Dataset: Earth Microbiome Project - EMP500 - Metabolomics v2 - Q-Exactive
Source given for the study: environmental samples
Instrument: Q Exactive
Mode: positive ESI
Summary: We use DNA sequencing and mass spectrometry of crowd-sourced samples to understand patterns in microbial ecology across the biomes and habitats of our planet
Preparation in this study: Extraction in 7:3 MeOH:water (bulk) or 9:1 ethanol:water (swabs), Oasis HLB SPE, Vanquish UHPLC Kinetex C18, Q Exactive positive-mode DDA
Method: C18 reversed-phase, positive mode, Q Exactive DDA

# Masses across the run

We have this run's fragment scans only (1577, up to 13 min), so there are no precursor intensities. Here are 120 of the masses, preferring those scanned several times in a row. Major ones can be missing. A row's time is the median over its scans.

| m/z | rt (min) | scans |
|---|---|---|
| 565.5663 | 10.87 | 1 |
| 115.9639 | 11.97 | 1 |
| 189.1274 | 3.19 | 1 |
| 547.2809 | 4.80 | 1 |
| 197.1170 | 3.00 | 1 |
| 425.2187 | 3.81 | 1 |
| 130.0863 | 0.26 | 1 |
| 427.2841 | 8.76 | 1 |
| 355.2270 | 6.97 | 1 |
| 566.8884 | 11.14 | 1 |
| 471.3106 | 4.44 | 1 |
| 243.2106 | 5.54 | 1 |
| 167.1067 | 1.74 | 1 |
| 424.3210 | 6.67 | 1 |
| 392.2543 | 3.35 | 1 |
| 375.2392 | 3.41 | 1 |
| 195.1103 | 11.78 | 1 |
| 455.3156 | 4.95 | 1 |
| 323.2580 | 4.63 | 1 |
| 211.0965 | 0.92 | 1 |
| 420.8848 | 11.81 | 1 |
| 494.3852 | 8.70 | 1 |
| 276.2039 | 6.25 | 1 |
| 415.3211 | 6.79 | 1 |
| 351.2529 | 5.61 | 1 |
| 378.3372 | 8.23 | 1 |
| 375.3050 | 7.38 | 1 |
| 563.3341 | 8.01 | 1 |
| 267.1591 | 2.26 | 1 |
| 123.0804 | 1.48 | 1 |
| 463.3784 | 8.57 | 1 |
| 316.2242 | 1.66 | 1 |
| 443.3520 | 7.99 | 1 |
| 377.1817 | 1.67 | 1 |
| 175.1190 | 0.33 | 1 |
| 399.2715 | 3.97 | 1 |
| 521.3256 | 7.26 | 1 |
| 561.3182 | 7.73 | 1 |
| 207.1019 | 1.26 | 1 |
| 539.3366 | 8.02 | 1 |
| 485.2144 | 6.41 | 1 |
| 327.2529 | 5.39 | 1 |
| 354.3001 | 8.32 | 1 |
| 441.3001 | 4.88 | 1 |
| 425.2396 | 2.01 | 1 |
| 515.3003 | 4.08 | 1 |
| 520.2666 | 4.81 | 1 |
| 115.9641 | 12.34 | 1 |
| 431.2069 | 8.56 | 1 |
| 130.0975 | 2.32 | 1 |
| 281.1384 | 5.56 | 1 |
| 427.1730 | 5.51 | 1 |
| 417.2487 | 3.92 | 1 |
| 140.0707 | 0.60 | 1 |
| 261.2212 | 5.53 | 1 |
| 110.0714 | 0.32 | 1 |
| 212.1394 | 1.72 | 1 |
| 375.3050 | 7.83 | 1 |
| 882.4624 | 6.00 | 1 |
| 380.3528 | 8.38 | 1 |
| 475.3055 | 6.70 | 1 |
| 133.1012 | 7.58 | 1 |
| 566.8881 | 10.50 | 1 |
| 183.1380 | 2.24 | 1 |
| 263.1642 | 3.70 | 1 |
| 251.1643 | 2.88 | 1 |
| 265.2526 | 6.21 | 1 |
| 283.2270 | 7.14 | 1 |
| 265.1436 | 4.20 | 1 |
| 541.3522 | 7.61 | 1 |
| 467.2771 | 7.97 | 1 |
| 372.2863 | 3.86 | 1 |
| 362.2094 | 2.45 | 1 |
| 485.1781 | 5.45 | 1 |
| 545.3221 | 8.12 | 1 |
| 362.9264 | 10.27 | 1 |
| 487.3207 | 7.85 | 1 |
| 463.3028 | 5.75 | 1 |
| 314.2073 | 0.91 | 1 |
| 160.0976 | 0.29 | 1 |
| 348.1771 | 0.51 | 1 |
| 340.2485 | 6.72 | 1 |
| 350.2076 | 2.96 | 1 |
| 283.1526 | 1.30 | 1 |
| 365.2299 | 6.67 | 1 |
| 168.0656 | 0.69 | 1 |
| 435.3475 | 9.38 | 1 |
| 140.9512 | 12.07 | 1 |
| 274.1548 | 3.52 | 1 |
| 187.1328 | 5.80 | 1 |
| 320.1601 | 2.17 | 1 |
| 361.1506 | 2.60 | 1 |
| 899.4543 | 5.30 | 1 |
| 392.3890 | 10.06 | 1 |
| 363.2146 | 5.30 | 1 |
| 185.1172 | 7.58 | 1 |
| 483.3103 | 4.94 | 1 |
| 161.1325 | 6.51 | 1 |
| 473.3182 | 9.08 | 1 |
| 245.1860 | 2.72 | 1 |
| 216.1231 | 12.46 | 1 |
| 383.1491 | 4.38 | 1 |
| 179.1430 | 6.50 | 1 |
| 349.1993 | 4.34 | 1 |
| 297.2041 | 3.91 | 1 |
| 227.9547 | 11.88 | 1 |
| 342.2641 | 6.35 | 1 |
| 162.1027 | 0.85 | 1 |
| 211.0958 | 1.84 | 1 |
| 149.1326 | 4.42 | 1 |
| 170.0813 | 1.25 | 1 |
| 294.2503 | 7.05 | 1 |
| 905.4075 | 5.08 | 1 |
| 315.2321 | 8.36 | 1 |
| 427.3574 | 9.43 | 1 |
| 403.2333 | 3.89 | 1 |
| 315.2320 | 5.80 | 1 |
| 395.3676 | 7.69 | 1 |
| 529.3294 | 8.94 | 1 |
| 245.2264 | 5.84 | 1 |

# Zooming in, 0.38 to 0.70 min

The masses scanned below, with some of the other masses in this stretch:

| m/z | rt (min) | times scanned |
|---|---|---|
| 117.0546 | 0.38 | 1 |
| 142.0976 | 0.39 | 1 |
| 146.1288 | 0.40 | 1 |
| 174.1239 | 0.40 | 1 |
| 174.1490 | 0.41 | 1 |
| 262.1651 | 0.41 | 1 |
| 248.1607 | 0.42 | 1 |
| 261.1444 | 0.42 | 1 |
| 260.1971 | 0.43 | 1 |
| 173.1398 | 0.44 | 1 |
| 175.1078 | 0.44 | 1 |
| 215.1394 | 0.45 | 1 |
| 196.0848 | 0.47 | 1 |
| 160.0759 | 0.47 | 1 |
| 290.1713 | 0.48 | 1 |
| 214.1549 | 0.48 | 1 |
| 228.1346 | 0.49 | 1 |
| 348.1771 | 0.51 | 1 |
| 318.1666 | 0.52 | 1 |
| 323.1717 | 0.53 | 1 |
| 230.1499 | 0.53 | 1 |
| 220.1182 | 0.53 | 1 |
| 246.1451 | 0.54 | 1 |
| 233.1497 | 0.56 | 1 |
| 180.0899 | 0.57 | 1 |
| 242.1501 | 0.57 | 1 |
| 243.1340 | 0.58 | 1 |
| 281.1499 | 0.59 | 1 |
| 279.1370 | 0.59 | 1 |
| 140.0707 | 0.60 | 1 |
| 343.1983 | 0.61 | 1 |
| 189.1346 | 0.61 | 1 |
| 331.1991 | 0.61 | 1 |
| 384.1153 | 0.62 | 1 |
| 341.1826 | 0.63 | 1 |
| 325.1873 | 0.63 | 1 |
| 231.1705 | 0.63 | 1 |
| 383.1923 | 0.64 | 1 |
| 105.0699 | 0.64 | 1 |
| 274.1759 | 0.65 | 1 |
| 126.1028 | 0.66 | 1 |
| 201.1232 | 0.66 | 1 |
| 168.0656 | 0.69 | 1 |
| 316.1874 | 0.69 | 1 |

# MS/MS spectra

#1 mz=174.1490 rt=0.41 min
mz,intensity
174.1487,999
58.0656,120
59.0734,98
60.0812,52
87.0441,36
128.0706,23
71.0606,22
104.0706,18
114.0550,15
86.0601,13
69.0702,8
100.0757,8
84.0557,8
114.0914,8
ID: Ion formula C9H20NO2+; adduct and structure open.
Peaks:
174.1487 precursor
114.0914 C6H12NO+
104.0706 C4H10NO2+
100.0757 C5H10NO+
87.0441 C4H7O2+
86.0601 C4H8NO+
69.0702 C5H9+
60.0812 C3H10N+
58.0656 C3H8N+

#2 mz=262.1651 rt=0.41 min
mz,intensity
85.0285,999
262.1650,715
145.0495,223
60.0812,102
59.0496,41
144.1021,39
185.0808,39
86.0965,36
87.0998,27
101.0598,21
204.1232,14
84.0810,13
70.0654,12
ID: acylcarnitine; CAR 5:0;O; C12H23NO5; [M+H]+.
Peaks:
262.1650 precursor
145.0495 C6H9O4+
85.0285 C4H5O2+
60.0812 C3H10N+
59.0496 C3H7O+

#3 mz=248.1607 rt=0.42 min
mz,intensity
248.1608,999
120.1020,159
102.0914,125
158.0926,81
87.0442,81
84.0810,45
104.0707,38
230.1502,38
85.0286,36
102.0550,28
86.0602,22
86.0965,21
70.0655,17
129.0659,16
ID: Ion formula probably C10H22N3O4+.
Peaks:
248.1608 precursor
230.1502 C10H20N3O3+
158.0926 C6H12N3O2+
129.0659 C5H9N2O2+
120.1020 C5H14NO2+
104.0707 C4H10NO2+
102.0914 C5H12NO+
102.0550 C4H8NO2+
87.0442 C4H7O2+
86.0965 C5H12N+
86.0602 C4H8NO+
85.0286 C4H5O2+
84.0810 C5H10N+
70.0655 C4H8N+

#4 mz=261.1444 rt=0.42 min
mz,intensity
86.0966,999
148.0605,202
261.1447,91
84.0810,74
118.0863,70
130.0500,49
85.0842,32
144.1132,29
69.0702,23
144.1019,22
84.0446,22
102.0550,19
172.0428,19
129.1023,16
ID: [M+H]+, C11H20N2O5, CC(C)CC(N)C(=O)NC(CCC(=O)O)C(=O)O, Leu-Glu [level 2] Stereochemistry is not determined. (Organic acids and derivatives > Carboxylic acids and derivatives).
Peaks:
261.1447 precursor
148.0605 C5H10NO4+
130.0500 C5H8NO3+
129.1023 C6H13N2O+
118.0863 C5H12NO2+
102.0550 C4H8NO2+
86.0966 C5H12N+
84.0810 C5H10N+
84.0446 C4H6NO+
69.0702 C5H9+

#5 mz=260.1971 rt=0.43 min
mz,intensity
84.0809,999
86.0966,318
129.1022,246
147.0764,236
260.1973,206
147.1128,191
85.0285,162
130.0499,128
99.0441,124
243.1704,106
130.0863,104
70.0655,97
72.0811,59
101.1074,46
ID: Tentatively H-Lys-Leu-OH, CC(C)CC(NC(=O)C(N)CCCCN)C(=O)O or a related isomer (C12H25N3O3, [M+H]+). Likely class: Carboxylic acids and derivatives.
Peaks:
260.1973 precursor
243.1704 C12H23N2O3+
147.1128 C6H15N2O2+
147.0764 C5H11N2O3+
130.0863 C6H12NO2+
130.0499 C5H8NO3+
129.1022 C6H13N2O+
101.1074 C5H13N2+
99.0441 C5H7O2+
86.0966 C5H12N+
85.0285 C4H5O2+
84.0809 C5H10N+
72.0811 C4H10N+
70.0655 C4H8N+

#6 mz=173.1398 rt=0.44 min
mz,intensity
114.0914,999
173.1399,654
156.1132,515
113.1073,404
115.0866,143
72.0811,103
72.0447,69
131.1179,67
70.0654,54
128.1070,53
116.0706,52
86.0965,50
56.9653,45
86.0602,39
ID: Level 3: C7H16N4O | [M+H]+ | Acetylagmatine or isomer | CC(=O)NCCCCN=C(N)N.
Peaks:
173.1399 precursor
156.1132 C7H14N3O+
131.1179 C6H15N2O+
115.0866 C5H11N2O+
114.0914 C6H12NO+
113.1073 C6H13N2+

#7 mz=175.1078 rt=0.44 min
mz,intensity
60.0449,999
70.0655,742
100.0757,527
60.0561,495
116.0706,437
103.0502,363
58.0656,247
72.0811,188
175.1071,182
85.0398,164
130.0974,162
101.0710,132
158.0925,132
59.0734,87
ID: C7H15N2O3+; most likely C7H14N2O3 as [M+H]+. No structure assigned.
Peaks:
175.1071 precursor
116.0706 C5H10NO2+
103.0502 C3H7N2O2+
101.0710 C4H9N2O+
100.0757 C5H10NO+
85.0398 C3H5N2O+
72.0811 C4H10N+
70.0655 C4H8N+
60.0449 C2H6NO+
58.0656 C3H8N+

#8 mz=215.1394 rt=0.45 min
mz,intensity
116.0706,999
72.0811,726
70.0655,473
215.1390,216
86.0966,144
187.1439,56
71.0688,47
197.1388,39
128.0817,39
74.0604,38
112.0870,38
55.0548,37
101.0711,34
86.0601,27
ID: Formula C10H18N2O3, ion [M+H]+. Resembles Valylproline (CC(C)C(N)C(=O)N1CCCC1C(=O)O) but not peak for peak; possibly an isomer. Belongs to Carboxylic acids and derivatives.
Peaks:
215.1390 precursor
116.0706 C5H10NO2+
86.0966 C5H12N+
74.0604 C3H8NO+
72.0811 C4H10N+
70.0655 C4H8N+
55.0548 C4H7+

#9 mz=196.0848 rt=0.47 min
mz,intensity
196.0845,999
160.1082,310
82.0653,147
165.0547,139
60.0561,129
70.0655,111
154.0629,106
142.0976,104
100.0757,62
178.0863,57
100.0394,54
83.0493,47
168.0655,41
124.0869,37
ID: Ion formula probably C10H11N3Na+. Another ion of the same compound would help confirm this.

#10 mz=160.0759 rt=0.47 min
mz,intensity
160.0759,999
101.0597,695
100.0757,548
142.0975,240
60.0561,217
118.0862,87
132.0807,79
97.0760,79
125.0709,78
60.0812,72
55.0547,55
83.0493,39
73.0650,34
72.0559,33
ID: C10H10NO+; most likely C10H9NO as [M+H]+. No structure assigned.

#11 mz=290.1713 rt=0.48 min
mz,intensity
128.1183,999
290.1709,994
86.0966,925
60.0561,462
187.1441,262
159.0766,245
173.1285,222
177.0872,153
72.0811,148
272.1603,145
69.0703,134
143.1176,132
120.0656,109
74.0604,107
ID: C12H24N3O5+; most likely C12H23N3O5 as [M+H]+. No structure assigned.
Peaks:
290.1709 precursor
272.1603 C12H22N3O4+
187.1441 C9H19N2O2+
177.0872 C6H13N2O4+
173.1285 C8H17N2O2+
159.0766 C6H11N2O3+
143.1176 C7H15N2O+
128.1183 C6H14N3+
120.0656 C4H10NO3+
86.0966 C5H12N+
74.0604 C3H8NO+
72.0811 C4H10N+
69.0703 C5H9+

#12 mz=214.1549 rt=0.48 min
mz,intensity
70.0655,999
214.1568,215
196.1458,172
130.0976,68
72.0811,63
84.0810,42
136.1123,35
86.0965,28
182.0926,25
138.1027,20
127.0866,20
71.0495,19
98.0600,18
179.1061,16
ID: Ion formula C10H20N3O2+; adduct and structure open.
Peaks:
214.1568 precursor
130.0976 C5H12N3O+
84.0810 C5H10N+
72.0811 C4H10N+
70.0655 C4H8N+

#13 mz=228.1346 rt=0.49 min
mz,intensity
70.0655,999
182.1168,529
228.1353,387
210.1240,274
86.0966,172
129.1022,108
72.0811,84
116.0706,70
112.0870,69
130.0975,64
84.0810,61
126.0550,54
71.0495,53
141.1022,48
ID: Ion formula probably C10H18N3O3+.
Peaks:
228.1353 precursor
210.1240 C10H16N3O2+
141.1022 C7H13N2O+
130.0975 C5H12N3O+
129.1022 C6H13N2O+
126.0550 C6H8NO2+
116.0706 C5H10NO2+
112.0870 C5H10N3+
86.0966 C5H12N+
84.0810 C5H10N+
72.0811 C4H10N+
71.0495 C4H7O+
70.0655 C4H8N+

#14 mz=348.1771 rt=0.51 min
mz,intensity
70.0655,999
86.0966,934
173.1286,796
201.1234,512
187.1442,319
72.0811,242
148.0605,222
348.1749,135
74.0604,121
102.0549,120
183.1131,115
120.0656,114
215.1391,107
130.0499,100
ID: C14H26N3O7+; most likely C14H25N3O7 as [M+H]+. No structure assigned. Likely class: Polypeptides.
Peaks:
348.1749 precursor
215.1391 C10H19N2O3+
201.1234 C9H17N2O3+
187.1442 C9H19N2O2+
183.1131 C9H15N2O2+
173.1286 C8H17N2O2+
148.0605 C5H10NO4+
130.0499 C5H8NO3+
120.0656 C4H10NO3+
102.0549 C4H8NO2+
86.0966 C5H12N+
74.0604 C3H8NO+
72.0811 C4H10N+
70.0655 C4H8N+
Ranked candidates for C14H25N3O7 [M+H]+:
Leu-Ser-Glu, CC(C)CC(N)C(=O)NC(CO)C(=O)NC(CCC(=O)O)C(=O)O: 0.14
not listed: 0.86

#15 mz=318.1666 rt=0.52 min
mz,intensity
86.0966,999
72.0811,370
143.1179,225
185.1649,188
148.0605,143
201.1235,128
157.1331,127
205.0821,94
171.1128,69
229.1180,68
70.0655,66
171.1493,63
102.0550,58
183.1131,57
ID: C13H24N3O6+; most likely C13H23N3O6 as [M+H]+. No structure assigned. Likely class: Polypeptides.
Peaks:
229.1180 C10H17N2O4+
205.0821 C7H13N2O5+
201.1235 C9H17N2O3+
185.1649 C10H21N2O+
183.1131 C9H15N2O2+
171.1493 C9H19N2O+
171.1128 C8H15N2O2+
157.1331 C8H17N2O+
148.0605 C5H10NO4+
143.1179 C7H15N2O+
102.0550 C4H8NO2+
86.0966 C5H12N+
72.0811 C4H10N+
70.0655 C4H8N+

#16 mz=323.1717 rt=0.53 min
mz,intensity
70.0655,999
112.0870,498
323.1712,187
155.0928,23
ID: C15H23N4O4+; most likely C15H22N4O4 as [M+H]+. No structure assigned.
Peaks:
323.1712 precursor
112.0870 C5H10N3+
70.0655 C4H8N+

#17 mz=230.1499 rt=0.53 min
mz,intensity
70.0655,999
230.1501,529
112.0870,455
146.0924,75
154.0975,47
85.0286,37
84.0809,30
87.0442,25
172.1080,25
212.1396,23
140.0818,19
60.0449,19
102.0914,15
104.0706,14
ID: Ion formula C10H20N3O3+; adduct and structure open.
Peaks:
230.1501 precursor
154.0975 C7H12N3O+
146.0924 C5H12N3O2+
112.0870 C5H10N3+
70.0655 C4H8N+

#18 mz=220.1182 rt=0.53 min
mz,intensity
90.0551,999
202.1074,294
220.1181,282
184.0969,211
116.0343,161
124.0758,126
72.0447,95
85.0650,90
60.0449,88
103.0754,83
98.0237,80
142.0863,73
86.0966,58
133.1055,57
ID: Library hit: pantothenic acid; C9H17NO5; [M+H]+; CC(C)(CO)C(O)C(=O)NCCC(=O)O. Compound class: Organic oxygen compounds > Organooxygen compounds.
Peaks:
220.1181 precursor
202.1074 C9H16NO4+
184.0969 C9H14NO3+
142.0863 C7H12NO2+
124.0758 C7H10NO+
116.0343 C4H6NO3+ (*C(=O)NCCC(=O)O)
103.0754 C5H11O2+ (*C(O)C(C)(C)CO)
98.0237 C4H4NO2+
90.0551 C3H8NO2+
86.0966 C5H12N+
85.0650 C5H9O+
72.0447 C3H6NO+

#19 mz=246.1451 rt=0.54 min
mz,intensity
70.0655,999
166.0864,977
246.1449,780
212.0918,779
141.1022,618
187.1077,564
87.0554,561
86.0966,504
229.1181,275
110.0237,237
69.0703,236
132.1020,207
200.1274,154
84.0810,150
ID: C10H20N3O4+; most likely C10H19N3O4 as [M+H]+. No structure assigned. Likely class: Carboxylic acids and derivatives.
Peaks:
246.1449 precursor
229.1181 C10H17N2O4+
187.1077 C8H15N2O3+
166.0864 C9H12NO2+
141.1022 C7H13N2O+
132.1020 C6H14NO2+
110.0237 C5H4NO2+
87.0554 C3H7N2O+
86.0966 C5H12N+
84.0810 C5H10N+
70.0655 C4H8N+
69.0703 C5H9+
Ranked candidates for C10H19N3O4 [M+H]+:
Asparaginyl-Isoleucine, CCC(C)C(NC(=O)C(N)CC(N)=O)C(=O)O: 0.18
Asn-Leu, CC(C)CC(NC(=O)C(N)CC(N)=O)C(=O)O: 0.04
not listed: 0.78

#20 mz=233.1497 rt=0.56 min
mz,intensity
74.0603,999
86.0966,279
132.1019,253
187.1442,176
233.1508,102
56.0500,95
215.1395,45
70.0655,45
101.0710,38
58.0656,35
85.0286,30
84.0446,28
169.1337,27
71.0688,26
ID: C10H21N2O4+; most likely C10H20N2O4 as [M+H]+. No structure assigned. Likely class: Carboxylic acids and derivatives.
Peaks:
233.1508 precursor
215.1395 C10H19N2O3+
187.1442 C9H19N2O2+
132.1019 C6H14NO2+
86.0966 C5H12N+
74.0603 C3H8NO+
70.0655 C4H8N+
56.0500 C3H6N+

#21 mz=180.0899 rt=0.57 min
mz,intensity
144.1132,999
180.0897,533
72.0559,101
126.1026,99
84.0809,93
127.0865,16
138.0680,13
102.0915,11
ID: Neutral losses: HCl to 144.1132. Fragments with one fitting formula: 144.1132 C6H14N3O+, 84.0809 C5H10N+, 72.0559 C2H6N3+. Candidate ion formulas, none certain: C6H15ClN3O+, score 0.09. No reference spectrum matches.

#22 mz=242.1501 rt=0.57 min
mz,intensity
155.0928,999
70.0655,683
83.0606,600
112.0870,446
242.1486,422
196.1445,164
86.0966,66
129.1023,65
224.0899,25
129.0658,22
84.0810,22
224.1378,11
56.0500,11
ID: Ion formula probably C11H20N3O3+.
Peaks:
242.1486 precursor
196.1445 C10H18N3O+
129.1023 C6H13N2O+
112.0870 C5H10N3+
86.0966 C5H12N+
83.0606 C4H7N2+
70.0655 C4H8N+
Ranked candidates for C11H19N3O3 [M+H]+:
CCC(C)C(NC(=O)C1CCC(N)=N1)C(=O)O (in silico): 0.07
CC(C)CC(NC(=O)C1CCC(N)=N1)C(=O)O (in silico): 0.07
not listed: 0.86

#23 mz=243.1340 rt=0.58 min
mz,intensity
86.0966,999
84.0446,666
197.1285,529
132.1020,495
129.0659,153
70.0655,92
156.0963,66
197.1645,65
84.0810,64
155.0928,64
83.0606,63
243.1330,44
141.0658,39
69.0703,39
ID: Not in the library, but it fragments like Pyroglutamylvaline (CC(C)C(NC(=O)C1CCC(=O)N1)C(=O)O) offset by +14.0157 = +CH2. So [M+H]+ of C11H18N2O4. Reads as one more CH2 (methylated form or homolog). The formula is firmer than the structure.
Peaks:
243.1330 precursor
197.1285 C10H17N2O2+
132.1020 C6H14NO2+
129.0659 C5H9N2O2+
86.0966 C5H12N+
84.0810 C5H10N+
84.0446 C4H6NO+
70.0655 C4H8N+
69.0703 C5H9+

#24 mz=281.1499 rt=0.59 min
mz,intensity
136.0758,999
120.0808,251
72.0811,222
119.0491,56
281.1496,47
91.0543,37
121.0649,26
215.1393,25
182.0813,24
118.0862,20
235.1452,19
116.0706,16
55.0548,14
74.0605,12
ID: Neutral formula C14H20N2O4 ([M+H]+); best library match Tyrosyl-Valine, SMILES c1cc(CC(N)C(=O)NC(C(=O)O)C(C)C)ccc1O. Compound class: Carboxylic acids and derivatives.
Peaks:
281.1496 precursor
182.0813 C9H12NO3+
136.0758 C8H10NO+ tyrosine immonium
121.0649 C8H9O+
119.0491 C8H7O+
118.0862 C5H12NO2+ (*NC(C(=O)O)C(C)C)
116.0706 C5H10NO2+ (*NC(C(=O)O)C(C)C)
91.0543 C7H7+ benzyl/tropylium
72.0811 C4H10N+ valine immonium

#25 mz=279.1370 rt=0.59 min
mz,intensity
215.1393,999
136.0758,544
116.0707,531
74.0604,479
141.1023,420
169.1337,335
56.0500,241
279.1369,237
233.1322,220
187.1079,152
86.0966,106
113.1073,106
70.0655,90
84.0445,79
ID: C14H19N2O4+; most likely C14H18N2O4 as [M+H]+. No structure assigned.
Peaks:
279.1369 precursor
187.1079 C8H15N2O3+
141.1023 C7H13N2O+
136.0758 C8H10NO+
116.0707 C5H10NO2+
113.1073 C6H13N2+
86.0966 C5H12N+
84.0445 C4H6NO+
74.0604 C3H8NO+
70.0655 C4H8N+
56.0500 C3H6N+

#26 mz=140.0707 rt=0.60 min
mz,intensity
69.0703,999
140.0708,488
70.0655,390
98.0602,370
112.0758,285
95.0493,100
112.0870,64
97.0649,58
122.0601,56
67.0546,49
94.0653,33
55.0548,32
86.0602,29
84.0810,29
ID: Ion formula C7H10NO2+; adduct and structure open.
Peaks:
140.0708 precursor
122.0601 C7H8NO+
112.0758 C6H10NO+
98.0602 C5H8NO+
97.0649 C6H9O+
95.0493 C6H7O+
70.0655 C4H8N+
69.0703 C5H9+
67.0546 C5H7+

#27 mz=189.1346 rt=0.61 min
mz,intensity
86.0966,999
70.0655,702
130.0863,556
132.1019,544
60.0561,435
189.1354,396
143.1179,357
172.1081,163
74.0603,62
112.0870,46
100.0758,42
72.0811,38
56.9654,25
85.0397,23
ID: Ion formula C7H17N4O2+; adduct and structure open. Likely class: Carboxylic acids and derivatives.
Peaks:
189.1354 precursor
172.1081 C7H14N3O2+
132.1019 C6H14NO2+
130.0863 C6H12NO2+
112.0870 C5H10N3+
100.0758 C5H10NO+
86.0966 C5H12N+
74.0603 C3H8NO+
70.0655 C4H8N+

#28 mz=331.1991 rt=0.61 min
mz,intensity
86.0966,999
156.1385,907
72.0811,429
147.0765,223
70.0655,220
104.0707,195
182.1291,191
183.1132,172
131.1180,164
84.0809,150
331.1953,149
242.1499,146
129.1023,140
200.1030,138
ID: C14H27N4O5+; most likely C14H26N4O5 as [M+H]+. No structure assigned.
Peaks:
331.1953 precursor
242.1499 C11H20N3O3+
200.1030 C8H14N3O3+
183.1132 C9H15N2O2+
182.1291 C9H16N3O+
156.1385 C9H18NO+
147.0765 C5H11N2O3+
131.1180 C6H15N2O+
129.1023 C6H13N2O+
104.0707 C4H10NO2+
86.0966 C5H12N+
84.0809 C5H10N+
72.0811 C4H10N+
70.0655 C4H8N+

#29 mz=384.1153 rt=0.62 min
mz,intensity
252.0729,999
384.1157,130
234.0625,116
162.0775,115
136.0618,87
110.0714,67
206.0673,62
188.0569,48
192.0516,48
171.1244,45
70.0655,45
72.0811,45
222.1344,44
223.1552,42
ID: [M+H]+ of C14H17N5O8. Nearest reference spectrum S-N6-succinyladenosine, O=C(O)CC(Nc1ncnc2c1ncn2C1OC(CO)C(O)C1O)C(=O)O; the fit is partial, so an isomer is as likely. (Purine nucleosides).
Peaks:
384.1157 precursor
252.0729 C9H10N5O4+
234.0625 C9H8N5O3+
206.0673 C8H8N5O2+
192.0516 C7H6N5O2+
188.0569 C8H6N5O+
162.0775 C7H8N5+
136.0618 C5H6N5+

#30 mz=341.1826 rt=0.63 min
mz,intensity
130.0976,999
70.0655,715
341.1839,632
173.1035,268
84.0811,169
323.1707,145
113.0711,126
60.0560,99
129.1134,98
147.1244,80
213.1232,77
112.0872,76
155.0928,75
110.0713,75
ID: Ion formula probably C15H25N4O5+. Another ion of the same compound would help confirm this.
Peaks:
341.1839 precursor
323.1707 C15H23N4O4+
213.1232 C10H17N2O3+
173.1035 C6H13N4O2+
155.0928 C6H11N4O+
147.1244 C5H15N4O+
130.0976 C5H12N3O+
129.1134 C5H13N4+
113.0711 C5H9N2O+
112.0872 C5H10N3+
110.0713 C5H8N3+
84.0811 C5H10N+
70.0655 C4H8N+

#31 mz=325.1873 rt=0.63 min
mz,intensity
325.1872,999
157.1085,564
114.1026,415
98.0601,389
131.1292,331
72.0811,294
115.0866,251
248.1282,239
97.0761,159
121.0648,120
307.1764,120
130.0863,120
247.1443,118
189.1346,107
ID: Ion formula C15H25N4O4+; adduct and structure open. Likely class: Phenol ethers.
Peaks:
325.1872 precursor
307.1764 C15H23N4O3+
248.1282 C14H18NO3+
247.1443 C14H19N2O2+
189.1346 C7H17N4O2+
157.1085 C6H13N4O+
131.1292 C5H15N4+
130.0863 C6H12NO2+
121.0648 C8H9O+
115.0866 C5H11N2O+
114.1026 C5H12N3+
98.0601 C5H8NO+
97.0761 C5H9N2+
72.0811 C4H10N+

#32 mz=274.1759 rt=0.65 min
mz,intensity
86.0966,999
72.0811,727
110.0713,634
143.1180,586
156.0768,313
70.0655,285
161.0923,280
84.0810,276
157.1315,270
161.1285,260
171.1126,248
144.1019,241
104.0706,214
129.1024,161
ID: C12H24N3O4+; most likely C12H23N3O4 as [M+H]+. No structure assigned.
Peaks:
171.1126 C8H15N2O2+
161.1285 C7H17N2O2+
161.0923 C6H13N2O3+
156.0768 C6H10N3O2+
144.1019 C7H14NO2+
143.1180 C7H15N2O+
129.1024 C6H13N2O+
110.0713 C5H8N3+
104.0706 C4H10NO2+
86.0966 C5H12N+
84.0810 C5H10N+
72.0811 C4H10N+
70.0655 C4H8N+

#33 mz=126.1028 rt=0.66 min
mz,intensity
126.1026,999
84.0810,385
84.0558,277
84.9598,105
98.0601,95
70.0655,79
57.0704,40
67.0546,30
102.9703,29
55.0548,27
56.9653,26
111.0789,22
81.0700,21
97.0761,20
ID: C6H12N3+; most likely C6H11N3 as [M+H]+. No structure assigned.
Peaks:
126.1026 precursor
97.0761 C5H9N2+
84.0810 C5H10N+
84.0558 C3H6N3+
70.0655 C4H8N+
67.0546 C5H7+
57.0704 C4H9+
55.0548 C4H7+

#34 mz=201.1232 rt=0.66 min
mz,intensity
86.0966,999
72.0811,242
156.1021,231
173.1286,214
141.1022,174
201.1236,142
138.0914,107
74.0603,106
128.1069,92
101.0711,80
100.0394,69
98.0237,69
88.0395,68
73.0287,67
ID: Ion formula C9H17N2O3+; adduct and structure open.
Peaks:
201.1236 precursor
173.1286 C8H17N2O2+
156.1021 C8H14NO2+
141.1022 C7H13N2O+
138.0914 C8H12NO+
128.1069 C7H14NO+
101.0711 C4H9N2O+
100.0394 C4H6NO2+
98.0237 C4H4NO2+
88.0395 C3H6NO2+
86.0966 C5H12N+
74.0603 C3H8NO+
73.0287 C3H5O2+
72.0811 C4H10N+
Ranked candidates for C9H16N2O3 [M+H]+:
CC(C)CC1N=C(O)C(CO)N=C1O: 0.08
Cyclo-(Ile-Ser), CCC(C)C1NC(=O)C(CO)NC1=O: 0.03
not listed: 0.89

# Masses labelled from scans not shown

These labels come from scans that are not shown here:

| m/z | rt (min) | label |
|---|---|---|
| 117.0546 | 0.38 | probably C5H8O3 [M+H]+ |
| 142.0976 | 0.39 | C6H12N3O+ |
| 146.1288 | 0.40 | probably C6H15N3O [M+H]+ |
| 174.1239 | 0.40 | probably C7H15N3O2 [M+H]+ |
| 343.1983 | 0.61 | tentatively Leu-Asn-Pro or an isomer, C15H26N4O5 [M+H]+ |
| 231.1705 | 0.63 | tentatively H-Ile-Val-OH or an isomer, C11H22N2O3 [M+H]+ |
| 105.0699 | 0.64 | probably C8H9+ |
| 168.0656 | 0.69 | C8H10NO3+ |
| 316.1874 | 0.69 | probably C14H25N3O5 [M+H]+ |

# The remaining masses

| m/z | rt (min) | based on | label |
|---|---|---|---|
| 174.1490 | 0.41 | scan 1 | C9H20NO2+ |
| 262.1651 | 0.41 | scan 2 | CAR 5:0;O, C12H23NO5 [M+H]+ |
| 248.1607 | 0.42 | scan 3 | tentatively C10H22N3O4+ |
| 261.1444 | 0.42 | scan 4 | putatively Leu-Glu or an isomer, C11H20N2O5 [M+H]+ |
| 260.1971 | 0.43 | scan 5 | tentatively H-Lys-Leu-OH or an isomer, C12H25N3O3 [M+H]+ |
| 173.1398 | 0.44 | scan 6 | tentatively Acetylagmatine or an isomer, C7H16N4O [M+H]+ |
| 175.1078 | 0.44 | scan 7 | probably C7H14N2O3 [M+H]+ |
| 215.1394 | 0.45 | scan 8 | tentatively Valylproline or an isomer, C10H18N2O3 [M+H]+ |
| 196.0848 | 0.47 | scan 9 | tentatively C10H11N3Na+ |
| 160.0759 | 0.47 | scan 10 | probably C10H9NO [M+H]+ |
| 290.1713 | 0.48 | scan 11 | probably C12H23N3O5 [M+H]+ |
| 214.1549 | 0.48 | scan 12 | C10H20N3O2+ |
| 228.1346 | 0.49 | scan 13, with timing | probably [M+H-H2O]+ of the molecule that gives 246.1451 (C10H19N3O4) |
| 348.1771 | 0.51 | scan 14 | probably C14H25N3O7 [M+H]+ |
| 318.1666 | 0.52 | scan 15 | probably C13H23N3O6 [M+H]+ |
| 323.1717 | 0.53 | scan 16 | probably C15H22N4O4 [M+H]+ |
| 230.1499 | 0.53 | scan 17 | C10H20N3O3+ |
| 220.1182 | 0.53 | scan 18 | putatively pantothenic acid, C9H17NO5 [M+H]+ |
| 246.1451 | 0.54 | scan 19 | probably C10H19N3O4 [M+H]+ |
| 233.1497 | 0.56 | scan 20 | probably C10H20N2O4 [M+H]+ |
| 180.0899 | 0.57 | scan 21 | not assigned |
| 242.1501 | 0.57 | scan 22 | tentatively C11H20N3O3+ |
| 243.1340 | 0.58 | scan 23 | probably C11H18N2O4 [M+H]+ |
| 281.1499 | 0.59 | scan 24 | putatively Tyrosyl-Valine, C14H20N2O4 [M+H]+ |
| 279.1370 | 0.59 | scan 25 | probably C14H18N2O4 [M+H]+ |
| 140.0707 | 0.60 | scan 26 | C7H10NO2+ |
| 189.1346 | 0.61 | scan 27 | C7H17N4O2+ |
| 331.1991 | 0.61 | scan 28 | probably C14H26N4O5 [M+H]+ |
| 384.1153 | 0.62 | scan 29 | tentatively S-N6-succinyladenosine or an isomer, C14H17N5O8 [M+H]+ |
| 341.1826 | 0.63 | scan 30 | tentatively C15H25N4O5+ |
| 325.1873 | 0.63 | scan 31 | C15H25N4O4+ |
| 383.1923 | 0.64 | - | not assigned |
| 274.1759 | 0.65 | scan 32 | probably C12H23N3O4 [M+H]+ |
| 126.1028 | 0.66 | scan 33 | probably C6H11N3 [M+H]+ |
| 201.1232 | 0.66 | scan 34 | C9H17N2O3+ |

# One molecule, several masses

- At 0.54 min, 2 masses probably come from one molecule, C10H19N3O4: 246.1451 [M+H]+ and 228.1346 [M+H-H2O]+.